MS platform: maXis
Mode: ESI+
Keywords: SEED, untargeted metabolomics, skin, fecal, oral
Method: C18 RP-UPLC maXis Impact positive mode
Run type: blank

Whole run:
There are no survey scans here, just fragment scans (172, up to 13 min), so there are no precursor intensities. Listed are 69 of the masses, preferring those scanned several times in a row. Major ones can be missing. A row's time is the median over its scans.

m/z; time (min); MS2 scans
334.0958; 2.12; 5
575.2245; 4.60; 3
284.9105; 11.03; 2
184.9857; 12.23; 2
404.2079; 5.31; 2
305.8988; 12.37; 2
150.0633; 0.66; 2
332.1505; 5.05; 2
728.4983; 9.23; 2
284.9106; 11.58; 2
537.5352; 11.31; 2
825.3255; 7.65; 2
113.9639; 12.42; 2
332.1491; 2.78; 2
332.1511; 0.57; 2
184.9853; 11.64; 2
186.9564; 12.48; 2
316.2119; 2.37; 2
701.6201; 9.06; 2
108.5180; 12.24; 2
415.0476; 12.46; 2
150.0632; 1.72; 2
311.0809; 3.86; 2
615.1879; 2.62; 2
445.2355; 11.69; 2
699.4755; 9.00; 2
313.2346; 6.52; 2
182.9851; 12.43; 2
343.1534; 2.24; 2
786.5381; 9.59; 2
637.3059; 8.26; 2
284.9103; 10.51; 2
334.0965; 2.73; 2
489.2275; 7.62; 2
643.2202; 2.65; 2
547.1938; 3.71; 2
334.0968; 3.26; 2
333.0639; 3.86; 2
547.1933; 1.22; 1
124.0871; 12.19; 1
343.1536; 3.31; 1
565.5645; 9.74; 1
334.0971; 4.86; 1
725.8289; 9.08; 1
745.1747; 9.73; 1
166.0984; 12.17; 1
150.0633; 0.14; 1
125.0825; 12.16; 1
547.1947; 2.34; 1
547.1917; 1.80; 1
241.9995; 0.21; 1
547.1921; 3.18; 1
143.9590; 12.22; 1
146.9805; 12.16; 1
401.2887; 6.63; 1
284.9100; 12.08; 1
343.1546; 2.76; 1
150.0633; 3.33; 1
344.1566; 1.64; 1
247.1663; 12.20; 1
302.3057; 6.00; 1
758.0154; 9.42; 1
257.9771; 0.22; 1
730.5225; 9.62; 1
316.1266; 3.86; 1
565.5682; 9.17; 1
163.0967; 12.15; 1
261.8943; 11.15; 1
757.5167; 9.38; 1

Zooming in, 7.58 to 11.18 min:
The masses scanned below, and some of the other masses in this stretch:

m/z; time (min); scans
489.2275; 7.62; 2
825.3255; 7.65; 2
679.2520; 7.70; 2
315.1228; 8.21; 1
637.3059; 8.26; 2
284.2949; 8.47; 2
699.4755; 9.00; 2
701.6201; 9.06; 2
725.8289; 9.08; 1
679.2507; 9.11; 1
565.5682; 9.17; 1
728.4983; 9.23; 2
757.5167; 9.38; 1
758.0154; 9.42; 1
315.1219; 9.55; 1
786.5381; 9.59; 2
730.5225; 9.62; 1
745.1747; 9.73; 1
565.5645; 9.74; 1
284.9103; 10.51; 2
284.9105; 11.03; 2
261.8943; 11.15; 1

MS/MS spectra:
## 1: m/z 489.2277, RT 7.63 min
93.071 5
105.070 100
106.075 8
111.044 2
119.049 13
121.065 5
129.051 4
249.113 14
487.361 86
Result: Best ion formula, uncertain: C30H33O6+. Another ion of the same compound would help confirm this. Confidence 0.73.
Peaks: 93.071: C7H9+ | 105.070: C8H9+ | 119.049: C8H7O+ | 121.065: C8H9O+ | 249.113: C14H17O4+

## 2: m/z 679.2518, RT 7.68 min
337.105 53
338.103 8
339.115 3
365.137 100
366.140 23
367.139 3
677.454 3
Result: Tentative formulas, best first: C40H39O10+, score 0.12. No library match.

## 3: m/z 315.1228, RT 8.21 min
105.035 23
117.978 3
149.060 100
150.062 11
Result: Likely Diethylene glycol dibenzoate, O=C(OCCOCCOC(=O)c1ccccc1)c1ccccc1 or a close isomer (C18H18O5, [M+H]+). Confidence 0.89.
Peaks: 105.035: C7H5O+ | 149.060: C9H9O2+
Ranked candidates for C18H18O5 [M+H]+: Diethylene glycol dibenzoate, O=C(OCCOCCOC(=O)c1ccccc1)c1ccccc1 42% | something else 58%

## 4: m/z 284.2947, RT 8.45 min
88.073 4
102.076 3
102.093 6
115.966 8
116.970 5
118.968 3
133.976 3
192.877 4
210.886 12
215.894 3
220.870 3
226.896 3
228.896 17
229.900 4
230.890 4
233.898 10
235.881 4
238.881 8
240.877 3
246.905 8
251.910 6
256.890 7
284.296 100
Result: Reads as inorganic or metal-containing ion. Confidence 0.80.

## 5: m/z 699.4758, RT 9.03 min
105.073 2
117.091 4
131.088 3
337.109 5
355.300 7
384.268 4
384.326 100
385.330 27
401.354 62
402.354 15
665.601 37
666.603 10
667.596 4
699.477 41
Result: Best ion formula, uncertain: C38H69NO8P+. The selected precursor is its M+1 isotope peak. Confidence 0.52.

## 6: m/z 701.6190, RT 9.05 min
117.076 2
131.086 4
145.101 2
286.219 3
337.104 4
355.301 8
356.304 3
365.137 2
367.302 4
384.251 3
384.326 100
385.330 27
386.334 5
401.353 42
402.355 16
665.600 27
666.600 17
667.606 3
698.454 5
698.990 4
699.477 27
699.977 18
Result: Best ion formula, uncertain: C44H81N2O4+. Confidence 0.67. Class: Fatty Acyls.
Peaks: 131.086: C10H11+ | 355.301: C25H39O+ | 384.326: C26H42NO+ | 401.353: C26H45N2O+ | 665.600: C44H77N2O2+
Ranked candidates for C44H80N2O4 [M+H]+: CCCCCCC(O)CCCCCCCCCCC(=O)NCc1cccc(CNC(=O)CCCCCCCCCCC(O)CCCCCC)c1 28% | CCCCCCC(O)CCCCCCCCCCC(=O)NCc1ccc(CNC(=O)CCCCCCCCCCC(O)CCCCCC)cc1 17% | CCCCCCCC(O)CCCCCCCCCC(=O)NCc1cccc(CNC(=O)CCCCCCCCCC(O)CCCCCCC)c1 3% | something else 52%

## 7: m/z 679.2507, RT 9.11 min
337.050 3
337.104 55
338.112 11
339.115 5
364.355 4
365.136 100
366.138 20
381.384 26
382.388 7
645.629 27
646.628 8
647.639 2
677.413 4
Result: No confident formula. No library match.

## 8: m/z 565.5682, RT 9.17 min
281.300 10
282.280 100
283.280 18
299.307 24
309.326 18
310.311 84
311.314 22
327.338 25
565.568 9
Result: Likely N-[2-(hexadecanoylamino)ethyl]octadecanamide, CCCCCCCCCCCCCCCCCC(=O)NCCNC(=O)CCCCCCCCCCCCCCC or a close isomer (C36H72N2O2, [M+H]+). Confidence 0.73. Class: Fatty Acyls.
Peaks: 282.280: C18H36NO+ | 299.307: C18H39N2O+ | 309.326: C20H41N2+ | 310.311: C20H40NO+ | 327.338: C20H43N2O+ | 565.568: precursor

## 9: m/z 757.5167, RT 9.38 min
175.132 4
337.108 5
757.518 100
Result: Best ion formula, uncertain: C42H75N2NaO6P+. Another ion of the same compound would help confirm this.

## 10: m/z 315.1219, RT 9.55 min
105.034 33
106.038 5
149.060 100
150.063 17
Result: Likely Diethylene glycol dibenzoate, O=C(OCCOCCOC(=O)c1ccccc1)c1ccccc1 (C18H18O5, [M+H]+). A better scan would help confirm this. Confidence 0.83.
Peaks: 105.034: C7H5O+ benzoyl | 149.060: C9H9O2+ (piece *CCOC(=O)c1ccccc1)
Ranked candidates for C18H18O5 [M+H]+: Diethylene glycol dibenzoate, O=C(OCCOCCOC(=O)c1ccccc1)c1ccccc1 83% | something else 17%

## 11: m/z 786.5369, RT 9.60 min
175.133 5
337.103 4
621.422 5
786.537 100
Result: Likely the lipid PC O-36:6 (C44H78NO7P, [M+Na]+). Another ion of the same compound would help confirm this. Confidence 0.77.
Peaks: 175.133: C9H19O3+ | 786.537: precursor

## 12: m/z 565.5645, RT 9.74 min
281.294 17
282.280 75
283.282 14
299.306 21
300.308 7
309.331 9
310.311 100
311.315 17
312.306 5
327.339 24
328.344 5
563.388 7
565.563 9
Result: Likely N-[2-(hexadecanoylamino)ethyl]octadecanamide, CCCCCCCCCCCCCCCCCC(=O)NCCNC(=O)CCCCCCCCCCCCCCC or a close isomer (C36H72N2O2, [M+H]+). Confidence 0.73. Class: Fatty Acyls.
Peaks: 281.294: C18H37N2+ | 282.280: C18H36NO+ | 299.306: C18H39N2O+ | 310.311: C20H40NO+ | 327.339: C20H43N2O+ | 565.563: precursor

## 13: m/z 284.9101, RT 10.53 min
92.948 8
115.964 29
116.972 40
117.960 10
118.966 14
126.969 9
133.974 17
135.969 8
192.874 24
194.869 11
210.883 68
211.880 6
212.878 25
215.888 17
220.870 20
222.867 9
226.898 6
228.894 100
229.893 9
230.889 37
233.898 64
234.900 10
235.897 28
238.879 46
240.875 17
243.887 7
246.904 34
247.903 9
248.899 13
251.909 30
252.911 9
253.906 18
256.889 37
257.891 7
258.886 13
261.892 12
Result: Reads as inorganic or metal-containing ion. Confidence 0.80.

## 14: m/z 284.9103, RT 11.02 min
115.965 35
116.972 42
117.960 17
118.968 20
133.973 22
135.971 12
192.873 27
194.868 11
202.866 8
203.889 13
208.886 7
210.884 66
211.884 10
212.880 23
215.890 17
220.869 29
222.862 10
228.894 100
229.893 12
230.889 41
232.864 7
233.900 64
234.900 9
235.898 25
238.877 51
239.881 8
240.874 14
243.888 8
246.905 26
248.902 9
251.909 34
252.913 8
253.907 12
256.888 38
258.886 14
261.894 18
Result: Reads as inorganic or metal-containing ion. Confidence 0.80.

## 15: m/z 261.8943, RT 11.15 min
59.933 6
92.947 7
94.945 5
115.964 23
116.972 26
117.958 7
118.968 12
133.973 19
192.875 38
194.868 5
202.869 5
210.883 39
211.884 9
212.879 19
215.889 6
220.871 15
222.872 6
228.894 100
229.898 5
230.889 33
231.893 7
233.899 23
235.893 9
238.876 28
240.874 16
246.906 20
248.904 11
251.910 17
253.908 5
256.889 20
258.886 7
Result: Reads as inorganic or metal-containing ion. Confidence 0.80.

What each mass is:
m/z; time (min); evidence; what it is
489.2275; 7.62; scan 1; tentatively C30H33O6+
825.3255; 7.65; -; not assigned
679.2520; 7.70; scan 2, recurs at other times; not assigned (perhaps background, or a peak's tail)
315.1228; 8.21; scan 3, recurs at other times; likely Diethylene glycol dibenzoate or an isomer, C18H18O5 [M+H]+, usually a lab contaminant (perhaps background, or a peak's tail)
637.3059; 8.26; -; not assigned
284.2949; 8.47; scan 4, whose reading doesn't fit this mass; not assigned
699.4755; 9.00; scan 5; perhaps an isotope peak of C38H69NO8P+
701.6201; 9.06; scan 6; tentatively C44H81N2O4+
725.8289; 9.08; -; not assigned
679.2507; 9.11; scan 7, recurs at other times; not assigned (perhaps background, or a peak's tail)
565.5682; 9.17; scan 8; likely N-[2-(hexadecanoylamino)ethyl]octadecanamide or an isomer, C36H72N2O2 [M+H]+, usually a lab contaminant
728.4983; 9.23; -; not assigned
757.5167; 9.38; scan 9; tentatively C42H75N2NaO6P+
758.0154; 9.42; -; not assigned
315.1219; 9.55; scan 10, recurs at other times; likely Diethylene glycol dibenzoate, C18H18O5 [M+H]+, usually a lab contaminant (perhaps background, or a peak's tail)
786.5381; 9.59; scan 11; likely PC O-36:6, C44H78NO7P [M+Na]+
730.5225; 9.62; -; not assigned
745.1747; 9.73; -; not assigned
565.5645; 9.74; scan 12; likely N-[2-(hexadecanoylamino)ethyl]octadecanamide or an isomer, C36H72N2O2 [M+H]+, usually a lab contaminant
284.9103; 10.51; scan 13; probably an inorganic or metal-containing ion
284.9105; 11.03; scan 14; probably an inorganic or metal-containing ion
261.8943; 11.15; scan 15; probably an inorganic or metal-containing ion